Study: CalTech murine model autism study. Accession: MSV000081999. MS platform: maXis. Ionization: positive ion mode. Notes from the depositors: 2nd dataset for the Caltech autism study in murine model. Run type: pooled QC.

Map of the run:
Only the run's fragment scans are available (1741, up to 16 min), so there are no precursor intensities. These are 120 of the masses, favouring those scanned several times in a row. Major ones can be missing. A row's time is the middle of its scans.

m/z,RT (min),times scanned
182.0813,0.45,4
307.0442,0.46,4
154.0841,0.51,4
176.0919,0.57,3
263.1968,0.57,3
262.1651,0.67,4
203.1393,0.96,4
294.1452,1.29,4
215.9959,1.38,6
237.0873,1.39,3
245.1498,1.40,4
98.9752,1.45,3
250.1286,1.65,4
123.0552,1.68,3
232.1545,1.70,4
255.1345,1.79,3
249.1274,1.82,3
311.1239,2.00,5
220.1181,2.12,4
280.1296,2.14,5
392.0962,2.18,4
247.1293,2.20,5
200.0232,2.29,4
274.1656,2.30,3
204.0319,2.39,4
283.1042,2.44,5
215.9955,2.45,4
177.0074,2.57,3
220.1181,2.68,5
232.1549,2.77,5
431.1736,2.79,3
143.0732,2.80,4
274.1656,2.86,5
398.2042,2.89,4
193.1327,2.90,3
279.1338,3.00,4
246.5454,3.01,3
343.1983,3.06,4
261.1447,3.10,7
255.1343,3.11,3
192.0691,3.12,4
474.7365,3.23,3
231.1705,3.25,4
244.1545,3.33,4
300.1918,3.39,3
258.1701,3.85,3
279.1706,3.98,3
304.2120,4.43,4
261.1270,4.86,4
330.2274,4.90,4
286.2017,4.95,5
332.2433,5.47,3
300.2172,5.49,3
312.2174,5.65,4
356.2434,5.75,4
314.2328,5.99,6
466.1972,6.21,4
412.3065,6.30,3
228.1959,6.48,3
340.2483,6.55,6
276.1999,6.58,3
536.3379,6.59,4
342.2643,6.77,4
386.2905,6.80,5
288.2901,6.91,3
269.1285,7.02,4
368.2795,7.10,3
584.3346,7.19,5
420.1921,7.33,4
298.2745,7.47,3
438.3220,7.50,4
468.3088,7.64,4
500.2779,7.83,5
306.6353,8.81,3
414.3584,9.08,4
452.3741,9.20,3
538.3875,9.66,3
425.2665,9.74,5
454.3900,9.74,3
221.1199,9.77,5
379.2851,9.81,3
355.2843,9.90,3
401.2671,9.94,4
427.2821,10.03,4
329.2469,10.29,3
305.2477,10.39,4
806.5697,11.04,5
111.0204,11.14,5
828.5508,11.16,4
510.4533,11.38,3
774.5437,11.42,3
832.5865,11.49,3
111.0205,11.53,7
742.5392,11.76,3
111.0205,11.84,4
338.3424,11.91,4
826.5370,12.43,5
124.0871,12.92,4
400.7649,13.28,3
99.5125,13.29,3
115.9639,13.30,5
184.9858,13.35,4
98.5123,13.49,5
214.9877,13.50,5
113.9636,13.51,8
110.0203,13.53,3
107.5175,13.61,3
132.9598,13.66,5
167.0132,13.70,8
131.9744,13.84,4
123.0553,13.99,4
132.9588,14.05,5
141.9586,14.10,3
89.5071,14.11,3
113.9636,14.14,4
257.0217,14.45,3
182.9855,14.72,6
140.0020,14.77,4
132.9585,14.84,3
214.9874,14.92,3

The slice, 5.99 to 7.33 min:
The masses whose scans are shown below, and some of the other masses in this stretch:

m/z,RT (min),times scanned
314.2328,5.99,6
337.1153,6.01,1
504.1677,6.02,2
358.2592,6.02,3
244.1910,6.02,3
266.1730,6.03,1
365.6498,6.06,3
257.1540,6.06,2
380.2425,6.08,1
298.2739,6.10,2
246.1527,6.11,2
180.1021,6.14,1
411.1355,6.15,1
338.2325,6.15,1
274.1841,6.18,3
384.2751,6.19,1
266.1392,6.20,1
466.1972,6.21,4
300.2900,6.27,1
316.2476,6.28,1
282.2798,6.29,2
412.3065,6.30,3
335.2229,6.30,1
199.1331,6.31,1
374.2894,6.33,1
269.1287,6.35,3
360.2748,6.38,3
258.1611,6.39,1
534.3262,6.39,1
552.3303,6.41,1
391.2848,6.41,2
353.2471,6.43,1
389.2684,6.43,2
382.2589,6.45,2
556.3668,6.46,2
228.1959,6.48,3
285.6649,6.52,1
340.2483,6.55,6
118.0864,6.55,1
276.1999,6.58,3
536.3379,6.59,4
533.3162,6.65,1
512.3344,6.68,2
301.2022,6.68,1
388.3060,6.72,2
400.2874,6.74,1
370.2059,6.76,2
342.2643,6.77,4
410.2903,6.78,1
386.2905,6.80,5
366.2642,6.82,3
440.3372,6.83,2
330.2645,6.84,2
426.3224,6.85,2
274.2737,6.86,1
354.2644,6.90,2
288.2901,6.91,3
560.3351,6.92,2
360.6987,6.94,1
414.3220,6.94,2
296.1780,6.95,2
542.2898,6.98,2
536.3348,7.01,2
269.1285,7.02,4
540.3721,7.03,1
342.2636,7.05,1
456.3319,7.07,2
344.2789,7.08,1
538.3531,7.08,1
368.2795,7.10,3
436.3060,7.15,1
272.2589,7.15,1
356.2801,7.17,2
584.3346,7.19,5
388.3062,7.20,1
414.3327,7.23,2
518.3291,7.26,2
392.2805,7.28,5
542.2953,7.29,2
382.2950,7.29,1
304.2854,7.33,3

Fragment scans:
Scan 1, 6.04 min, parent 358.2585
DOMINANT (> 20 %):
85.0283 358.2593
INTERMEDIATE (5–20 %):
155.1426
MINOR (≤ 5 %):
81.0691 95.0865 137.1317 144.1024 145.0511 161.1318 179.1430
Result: Lipid: CAR 12:1;O (C19H35NO5, [M+H]+).
Assigned peaks:
- 358.2593: C19H36NO5+ (precursor)
- 179.1430: C12H19O+
- 161.1318: C12H17+
- 155.1426: C10H19O+
- 144.1024: C7H14NO2+
- 137.1317: C10H17+
- 95.0865: C7H11+
- 85.0283: C4H5O2+
- 81.0691: C6H9+

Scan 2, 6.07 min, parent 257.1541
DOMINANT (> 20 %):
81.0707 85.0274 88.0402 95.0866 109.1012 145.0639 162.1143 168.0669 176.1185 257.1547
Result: Tentative composition C17H21O2+. This scan alone may not settle the call.

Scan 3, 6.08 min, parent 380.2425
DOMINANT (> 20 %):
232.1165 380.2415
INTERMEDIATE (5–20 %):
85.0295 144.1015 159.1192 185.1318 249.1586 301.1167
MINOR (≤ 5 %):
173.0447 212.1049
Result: Elutes with scan 1, and the two masses fit one molecule, C19H35NO5, as [M+H]+ there and [M+Na]+ here. Without that clue: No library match. Formula: undetermined.

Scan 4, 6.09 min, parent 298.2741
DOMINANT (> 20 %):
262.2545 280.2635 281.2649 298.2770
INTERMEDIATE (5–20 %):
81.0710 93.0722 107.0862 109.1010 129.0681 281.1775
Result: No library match. Formula candidates: C18H36NO2+, score 0.94. If right, neutral C18H35NO2, [M+H]+. Assuming C18H36NO2+: fragments: 280.2635 C18H34NO+, 262.2545 C18H32N+, 109.1010 C8H13+, 107.0862 C8H11+, 81.0710 C6H9+. Precursor loses H2O to 280.2635.

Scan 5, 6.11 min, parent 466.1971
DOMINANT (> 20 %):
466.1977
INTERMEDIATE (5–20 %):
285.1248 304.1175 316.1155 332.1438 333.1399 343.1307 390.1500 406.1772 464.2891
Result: Tentative composition C25H28N3O6+.
Chance of each structure for C25H27N3O6 [M+H]+:
- Uroerythrin, C=CC1=C(C)C(=O)N=C1C=c1[nH]c(=Cc2[nH]c(O)c(C)c2CCC(=O)O)c(CCC(=O)O)c1C, p=0.21
- C=CC1=C(C)C(=Cc2[nH]c(C=C3NC(=O)C(C)=C3CCC(=O)O)c(CCC(=O)O)c2C)NC1=O, p=0.05
- C=CC1=C(C)C(=O)NC1=Cc1[nH]c(C=C2NC(=O)C(C)=C2CCC(=O)O)c(CCC(=O)O)c1C, p=0.04
- C=CC1=C(C)C(C=c2[nH]c(=Cc3[nH]c(O)c(C)c3CCC(=O)O)c(CCC(=O)O)c2C)=NC1=O, p=0.04
- not listed, p=0.66
Assigned peaks:
- 466.1977: C25H28N3O6+ (precursor)
- 406.1772: C23H24N3O4+ (loss of C2H4O2)
- 343.1307: C18H19N2O5+
- 333.1399: C24H17N2+
- 304.1175: C16H18NO5+
- 285.1248: C16H17N2O3+

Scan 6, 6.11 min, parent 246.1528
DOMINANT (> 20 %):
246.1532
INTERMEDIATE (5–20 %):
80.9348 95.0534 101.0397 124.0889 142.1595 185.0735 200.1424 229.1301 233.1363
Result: Ion formula C12H24NO2S+; adduct and structure open. This scan alone may not settle the call.

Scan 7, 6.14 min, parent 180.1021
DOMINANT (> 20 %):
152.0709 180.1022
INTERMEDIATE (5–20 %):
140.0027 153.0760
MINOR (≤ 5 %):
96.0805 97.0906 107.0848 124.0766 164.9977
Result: Ion formula C10H14NO2+; adduct and structure open.
Assigned peaks:
- 180.1022: C10H14NO2+ (precursor)
- 152.0709: C8H10NO2+ (loss of C2H4)
- 124.0766: C7H10NO+ (loss of C3H4O)
- 96.0805: C6H10N+ (loss of C4H4O2)

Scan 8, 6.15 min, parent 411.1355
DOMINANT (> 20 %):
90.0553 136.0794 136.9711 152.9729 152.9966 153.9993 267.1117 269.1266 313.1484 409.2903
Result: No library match. Formula: undetermined. Small ions: 90.0553 C3H8NO2+.

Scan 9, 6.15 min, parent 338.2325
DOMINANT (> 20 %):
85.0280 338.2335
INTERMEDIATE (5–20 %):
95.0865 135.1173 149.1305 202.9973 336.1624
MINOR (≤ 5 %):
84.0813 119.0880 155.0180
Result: Tentative composition C19H32NO4+.
Assigned peaks:
- 338.2335: C19H32NO4+ (precursor)
- 135.1173: C10H15+
- 95.0865: C7H11+
- 85.0280: C4H5O2+
- 84.0813: C5H10N+

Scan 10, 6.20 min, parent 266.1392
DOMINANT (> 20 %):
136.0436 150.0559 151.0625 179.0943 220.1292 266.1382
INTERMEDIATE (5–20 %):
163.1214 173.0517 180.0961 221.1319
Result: Ion formula C14H20NO4+; adduct and structure open.
Assigned peaks:
- 266.1382: C14H20NO4+ (precursor)
- 179.0943: C10H13NO2+•
- 151.0625: C8H9NO2+•
- 150.0559: C8H8NO2+

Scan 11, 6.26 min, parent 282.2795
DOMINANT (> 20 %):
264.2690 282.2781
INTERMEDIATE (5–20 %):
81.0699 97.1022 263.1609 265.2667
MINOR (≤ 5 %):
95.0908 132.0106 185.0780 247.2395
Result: Ion formula C18H36NO+; adduct and structure open.
Assigned peaks:
- 282.2781: C18H36NO+ (precursor)
- 264.2690: C18H34N+ (loss of H2O)
- 97.1022: C7H13+
- 81.0699: C6H9+

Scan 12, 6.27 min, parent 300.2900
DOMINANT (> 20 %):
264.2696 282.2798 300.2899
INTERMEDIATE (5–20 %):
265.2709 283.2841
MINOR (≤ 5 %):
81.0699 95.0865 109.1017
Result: C18H38NO2+; most likely C18H37NO2 as [M+H]+. No structure assigned.
Assigned peaks:
- 300.2899: C18H38NO2+ (precursor)
- 282.2798: C18H36NO+ (loss of H2O)
- 264.2696: C18H34N+ (loss of 2 H2O)
- 109.1017: C8H13+
- 95.0865: C7H11+
- 81.0699: C6H9+

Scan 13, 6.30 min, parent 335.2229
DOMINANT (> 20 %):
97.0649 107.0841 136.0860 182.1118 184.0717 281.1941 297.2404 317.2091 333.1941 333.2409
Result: Tentative composition C20H31O4+. Much of the strong signal is not assigned to this ion.

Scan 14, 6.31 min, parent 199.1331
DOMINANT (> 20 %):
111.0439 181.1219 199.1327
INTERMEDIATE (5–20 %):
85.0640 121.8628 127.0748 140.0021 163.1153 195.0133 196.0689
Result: Ion formula C11H19O3+; adduct and structure open.
Assigned peaks:
- 199.1327: C11H19O3+ (precursor)
- 181.1219: C11H17O2+ (loss of H2O)
- 127.0748: C7H11O2+ (loss of C4H8O)
- 111.0439: C6H7O2+ (loss of C5H12O)
- 85.0640: C5H9O+

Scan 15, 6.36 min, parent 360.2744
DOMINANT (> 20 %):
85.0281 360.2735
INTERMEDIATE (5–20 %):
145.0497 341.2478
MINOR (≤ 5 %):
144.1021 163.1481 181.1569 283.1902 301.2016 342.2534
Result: Level 3: CAR 12:0;O | C19H37NO5 | [M+H]+. The places of the oxygens and of any double bond are not determined.
Assigned peaks:
- 360.2735: C19H38NO5+ (precursor)
- 301.2016: C16H29O5+ (loss of C3H9N)
- 283.1902: C16H27O4+
- 163.1481: C12H19+
- 145.0497: C6H9O4+
- 144.1021: C7H14NO2+
- 85.0281: C4H5O2+

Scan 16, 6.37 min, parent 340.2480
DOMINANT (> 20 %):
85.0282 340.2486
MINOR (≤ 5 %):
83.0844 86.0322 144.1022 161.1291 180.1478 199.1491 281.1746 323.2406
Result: [M+H]+ of CAR 12:2, C19H33NO4 (rule-based lipid annotation).
Assigned peaks:
- 340.2486: C19H34NO4+ (precursor)
- 281.1746: C16H25O4+ (loss of C3H9N)
- 144.1022: C7H14NO2+
- 85.0282: C4H5O2+

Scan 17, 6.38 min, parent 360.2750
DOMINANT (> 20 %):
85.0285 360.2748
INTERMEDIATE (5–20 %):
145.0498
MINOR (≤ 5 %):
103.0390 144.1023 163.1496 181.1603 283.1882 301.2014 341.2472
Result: Fragments are those of a acylcarnitine. Mass fits CAR 12:0;O, C19H37NO5, as [M+H]+. The places of the oxygens and of any double bond are not determined.
Assigned peaks:
- 360.2748: C19H38NO5+ (precursor)
- 301.2014: C16H29O5+ (loss of C3H9N)
- 145.0498: C6H9O4+
- 144.1023: C7H14NO2+
- 103.0390: C4H7O3+
- 85.0285: C4H5O2+

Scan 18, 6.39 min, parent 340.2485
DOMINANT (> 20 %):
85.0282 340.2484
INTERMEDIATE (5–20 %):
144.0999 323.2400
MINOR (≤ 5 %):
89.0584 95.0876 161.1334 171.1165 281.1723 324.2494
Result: Ion formula C19H34NO4+; adduct and structure open.
Assigned peaks:
- 340.2484: C19H34NO4+ (precursor)
- 171.1165: C13H15+
- 161.1334: C12H17+
- 85.0282: C4H5O2+

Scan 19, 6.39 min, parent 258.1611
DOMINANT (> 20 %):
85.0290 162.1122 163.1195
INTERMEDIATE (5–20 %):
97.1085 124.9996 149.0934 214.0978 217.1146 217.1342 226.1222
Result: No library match. Formula: undetermined.

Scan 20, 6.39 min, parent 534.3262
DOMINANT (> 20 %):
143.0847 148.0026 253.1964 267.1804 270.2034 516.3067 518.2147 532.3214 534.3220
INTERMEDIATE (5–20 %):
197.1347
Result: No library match. Formula: undetermined.

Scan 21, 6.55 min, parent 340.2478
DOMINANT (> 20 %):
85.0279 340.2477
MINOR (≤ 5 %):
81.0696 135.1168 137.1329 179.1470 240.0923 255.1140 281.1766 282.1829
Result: Level 3: CAR 12:2 | C19H33NO4 | [M+H]+.
Assigned peaks:
- 340.2477: C19H34NO4+ (precursor)
- 137.1329: C10H17+
- 135.1168: C10H15+
- 85.0279: C4H5O2+
- 81.0696: C6H9+

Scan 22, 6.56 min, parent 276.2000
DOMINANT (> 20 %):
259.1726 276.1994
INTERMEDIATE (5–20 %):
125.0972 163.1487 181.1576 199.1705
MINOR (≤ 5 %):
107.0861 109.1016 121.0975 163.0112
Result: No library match. Formula candidates: C14H30NO2S+, score 0.24. Precursor loses NH3 to 259.1726.

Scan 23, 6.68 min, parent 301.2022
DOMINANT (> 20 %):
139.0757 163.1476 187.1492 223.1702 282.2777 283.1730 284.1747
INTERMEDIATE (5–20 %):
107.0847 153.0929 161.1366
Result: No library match. Formula: undetermined. Small ions: 163.1476 C12H19+.

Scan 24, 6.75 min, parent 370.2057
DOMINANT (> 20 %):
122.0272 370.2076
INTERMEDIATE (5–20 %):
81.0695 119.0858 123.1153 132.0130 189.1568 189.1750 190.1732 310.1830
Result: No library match. Formula: undetermined. Small ions: 119.0858 C9H11+, 81.0695 C6H9+.

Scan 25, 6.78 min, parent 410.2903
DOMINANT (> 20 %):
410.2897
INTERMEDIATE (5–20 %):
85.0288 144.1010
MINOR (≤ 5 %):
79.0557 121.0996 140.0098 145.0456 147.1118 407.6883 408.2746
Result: [M+H]+ of CAR 16:3;O, C23H39NO5 (rule-based lipid annotation).
Assigned peaks:
- 410.2897: C23H40NO5+ (precursor)
- 140.0098: C6H4O4+•
- 85.0288: C4H5O2+

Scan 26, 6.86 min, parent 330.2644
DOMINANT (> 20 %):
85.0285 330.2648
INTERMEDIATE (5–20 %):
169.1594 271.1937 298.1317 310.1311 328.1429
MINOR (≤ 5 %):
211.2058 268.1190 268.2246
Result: Ion formula C18H36NO4+; adduct and structure open.

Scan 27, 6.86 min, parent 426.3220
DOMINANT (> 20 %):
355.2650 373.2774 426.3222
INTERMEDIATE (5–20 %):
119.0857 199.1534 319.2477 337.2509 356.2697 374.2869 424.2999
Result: [M+NH4]+ of C24H40O5; a weak lead is cholic acid, CC(CCC(=O)O)C1CCC2C3C(O)CC4CC(O)CCC4(C)C3CC(O)C12C or something close to it. Class: Steroids and steroid derivatives.
Assigned peaks:
- 426.3222: C24H44NO5+ (precursor)
- 355.2650: C24H35O2+
- 319.2477: C17H35O5+
- 119.0857: C9H11+

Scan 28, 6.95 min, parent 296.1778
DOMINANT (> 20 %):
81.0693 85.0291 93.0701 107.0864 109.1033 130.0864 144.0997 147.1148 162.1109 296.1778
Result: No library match. Formula: undetermined. Small ions: 107.0864 C8H11+, 93.0701 C7H9+, 85.0291 C4H5O2+, 81.0693 C6H9+.

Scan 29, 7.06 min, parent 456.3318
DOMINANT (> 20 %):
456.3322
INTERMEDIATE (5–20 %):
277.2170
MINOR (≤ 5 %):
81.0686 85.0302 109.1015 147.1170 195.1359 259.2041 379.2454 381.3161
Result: Tentative composition C25H46NO6+.

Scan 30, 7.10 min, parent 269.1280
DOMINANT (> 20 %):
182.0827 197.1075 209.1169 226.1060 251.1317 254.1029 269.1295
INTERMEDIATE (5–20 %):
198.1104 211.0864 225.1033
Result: Tentative composition C16H17N2O2+. This scan alone may not settle the call. Much of the strong signal is not assigned to this ion.

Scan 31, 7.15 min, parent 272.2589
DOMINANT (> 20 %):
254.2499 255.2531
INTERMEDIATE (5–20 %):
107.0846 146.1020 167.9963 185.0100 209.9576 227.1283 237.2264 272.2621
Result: Tentative composition C16H34NO2+.

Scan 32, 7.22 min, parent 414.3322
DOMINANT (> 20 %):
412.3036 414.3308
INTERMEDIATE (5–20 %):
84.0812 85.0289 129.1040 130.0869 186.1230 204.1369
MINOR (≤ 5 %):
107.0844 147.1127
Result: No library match. Formula: undetermined. Small ions: 147.1127 C6H15N2O2+, 130.0869 C6H12NO2+, 85.0289 C4H5O2+, 84.0812 C5H10N+.

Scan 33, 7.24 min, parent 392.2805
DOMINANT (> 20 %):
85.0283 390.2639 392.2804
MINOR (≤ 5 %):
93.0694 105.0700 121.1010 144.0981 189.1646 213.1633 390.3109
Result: Ion formula C23H38NO4+; adduct and structure open.
Assigned peaks:
- 392.2804: C23H38NO4+ (precursor)
- 213.1633: C16H21+
- 189.1646: C14H21+
- 121.1010: C9H13+
- 105.0700: C8H9+
- 93.0694: C7H9+
- 85.0283: C4H5O2+

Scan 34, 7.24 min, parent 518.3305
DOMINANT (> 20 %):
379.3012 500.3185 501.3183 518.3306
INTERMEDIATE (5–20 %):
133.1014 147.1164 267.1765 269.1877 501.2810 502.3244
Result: Tentative composition C30H48NO4S+.
Assigned peaks:
- 518.3306: C30H48NO4S+ (precursor)
- 500.3185: C30H46NO3S+ (loss of H2O)
- 379.3012: C27H39O+
- 147.1164: C11H15+
- 133.1014: C10H13+

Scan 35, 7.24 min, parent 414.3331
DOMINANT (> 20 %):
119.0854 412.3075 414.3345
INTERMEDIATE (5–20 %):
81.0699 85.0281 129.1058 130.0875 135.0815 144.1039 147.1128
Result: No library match. Formula: undetermined. Small ions: 147.1128 C6H15N2O2+, 119.0854 C9H11+, 85.0281 C4H5O2+, 81.0699 C6H9+.

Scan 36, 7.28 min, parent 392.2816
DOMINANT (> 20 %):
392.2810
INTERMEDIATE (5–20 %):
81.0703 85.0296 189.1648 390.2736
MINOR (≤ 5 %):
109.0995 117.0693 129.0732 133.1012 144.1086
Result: Tentative composition C23H38NO4+. This scan alone may not settle the call.

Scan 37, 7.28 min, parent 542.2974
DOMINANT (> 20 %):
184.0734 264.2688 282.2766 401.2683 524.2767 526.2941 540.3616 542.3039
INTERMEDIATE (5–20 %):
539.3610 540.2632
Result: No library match. Formula: undetermined.

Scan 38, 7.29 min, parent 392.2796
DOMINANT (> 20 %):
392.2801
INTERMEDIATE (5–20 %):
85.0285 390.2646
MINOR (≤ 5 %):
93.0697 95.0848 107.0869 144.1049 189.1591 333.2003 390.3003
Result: Ion formula C23H38NO4+; adduct and structure open.

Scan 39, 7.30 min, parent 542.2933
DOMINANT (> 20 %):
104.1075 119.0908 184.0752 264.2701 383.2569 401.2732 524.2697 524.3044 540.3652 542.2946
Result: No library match. Formula: undetermined. Precursor loses C2H8NO4P to 401.2732. Small ions: 104.1075 C5H14NO+.

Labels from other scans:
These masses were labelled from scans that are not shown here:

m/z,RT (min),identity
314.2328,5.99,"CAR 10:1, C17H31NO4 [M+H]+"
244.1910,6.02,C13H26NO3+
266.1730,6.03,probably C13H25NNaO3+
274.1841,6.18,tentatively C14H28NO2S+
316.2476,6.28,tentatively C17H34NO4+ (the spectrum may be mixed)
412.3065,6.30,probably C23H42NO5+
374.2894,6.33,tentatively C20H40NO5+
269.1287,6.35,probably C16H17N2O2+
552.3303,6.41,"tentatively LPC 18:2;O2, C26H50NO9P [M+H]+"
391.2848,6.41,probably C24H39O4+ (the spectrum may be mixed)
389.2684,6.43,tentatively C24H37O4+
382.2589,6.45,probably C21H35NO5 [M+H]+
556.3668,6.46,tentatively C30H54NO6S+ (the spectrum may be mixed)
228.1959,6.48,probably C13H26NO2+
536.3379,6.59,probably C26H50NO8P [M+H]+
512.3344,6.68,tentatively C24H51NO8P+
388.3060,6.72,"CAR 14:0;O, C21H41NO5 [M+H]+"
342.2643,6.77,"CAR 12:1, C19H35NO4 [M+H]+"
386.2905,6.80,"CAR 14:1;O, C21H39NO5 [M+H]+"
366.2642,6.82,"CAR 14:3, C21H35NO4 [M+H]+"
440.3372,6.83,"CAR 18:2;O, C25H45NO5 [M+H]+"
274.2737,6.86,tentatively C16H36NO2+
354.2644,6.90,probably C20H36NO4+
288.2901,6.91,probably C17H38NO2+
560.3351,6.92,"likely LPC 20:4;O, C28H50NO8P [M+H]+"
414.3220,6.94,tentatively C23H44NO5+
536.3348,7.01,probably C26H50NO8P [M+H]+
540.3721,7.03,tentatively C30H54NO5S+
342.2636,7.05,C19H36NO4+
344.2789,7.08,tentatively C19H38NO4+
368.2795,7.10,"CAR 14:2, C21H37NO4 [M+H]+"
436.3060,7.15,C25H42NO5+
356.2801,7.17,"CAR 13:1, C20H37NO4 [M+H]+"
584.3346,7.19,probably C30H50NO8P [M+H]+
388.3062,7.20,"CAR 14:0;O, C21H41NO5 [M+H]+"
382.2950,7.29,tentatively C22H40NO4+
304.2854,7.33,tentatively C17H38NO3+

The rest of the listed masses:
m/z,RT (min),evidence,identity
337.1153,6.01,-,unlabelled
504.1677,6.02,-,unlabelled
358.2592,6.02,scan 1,"CAR 12:1;O, C19H35NO5 [M+H]+"
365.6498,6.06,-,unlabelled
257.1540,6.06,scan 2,tentatively C17H21O2+
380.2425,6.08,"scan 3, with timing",probably [M+Na]+ of the molecule that gives 358.2592 (CAR 12:1;O)
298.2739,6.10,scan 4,unlabelled
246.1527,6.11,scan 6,probably C12H24NO2S+
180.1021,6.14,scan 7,C10H14NO2+
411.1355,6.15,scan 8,unlabelled
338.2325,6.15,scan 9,tentatively C19H32NO4+
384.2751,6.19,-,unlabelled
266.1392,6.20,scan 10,C14H20NO4+
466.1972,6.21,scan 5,tentatively C25H28N3O6+
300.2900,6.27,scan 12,probably C18H37NO2 [M+H]+
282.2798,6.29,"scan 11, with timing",probably [M+H-H2O]+ of the molecule that gives 300.2900 (C18H37NO2)
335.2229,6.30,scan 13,tentatively C20H31O4+ (the spectrum may be mixed)
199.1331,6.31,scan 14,C11H19O3+
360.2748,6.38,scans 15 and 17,"CAR 12:0;O, C19H37NO5 [M+H]+"
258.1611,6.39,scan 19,unlabelled
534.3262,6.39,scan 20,unlabelled
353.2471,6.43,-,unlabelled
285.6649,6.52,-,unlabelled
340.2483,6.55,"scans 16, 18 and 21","CAR 12:2, C19H33NO4 [M+H]+"
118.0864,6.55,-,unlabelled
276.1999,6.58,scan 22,unlabelled
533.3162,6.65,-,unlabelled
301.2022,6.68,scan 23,unlabelled
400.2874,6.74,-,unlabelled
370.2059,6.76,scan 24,unlabelled
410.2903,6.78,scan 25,"CAR 16:3;O, C23H39NO5 [M+H]+"
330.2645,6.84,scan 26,probably C18H36NO4+
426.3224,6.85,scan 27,"tentatively cholic acid or an isomer, C24H40O5 [M+NH4]+"
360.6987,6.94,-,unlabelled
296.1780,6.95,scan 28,unlabelled
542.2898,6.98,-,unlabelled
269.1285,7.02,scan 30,tentatively C16H17N2O2+ (the spectrum may be mixed)
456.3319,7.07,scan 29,tentatively C25H46NO6+
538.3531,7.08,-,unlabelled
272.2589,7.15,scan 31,tentatively C16H34NO2+
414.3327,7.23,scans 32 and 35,unlabelled
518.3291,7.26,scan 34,tentatively C30H48NO4S+
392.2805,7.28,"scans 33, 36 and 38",C23H38NO4+
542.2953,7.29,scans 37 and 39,unlabelled

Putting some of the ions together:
- At 6.02 min, 2 masses probably come from one molecule, CAR 12:1;O (C19H35NO5): 358.2592 [M+H]+ and 380.2425 [M+Na]+.
- At 6.27 min, 2 masses probably come from one molecule, C18H37NO2: 300.2900 [M+H]+ and 282.2798 [M+H-H2O]+.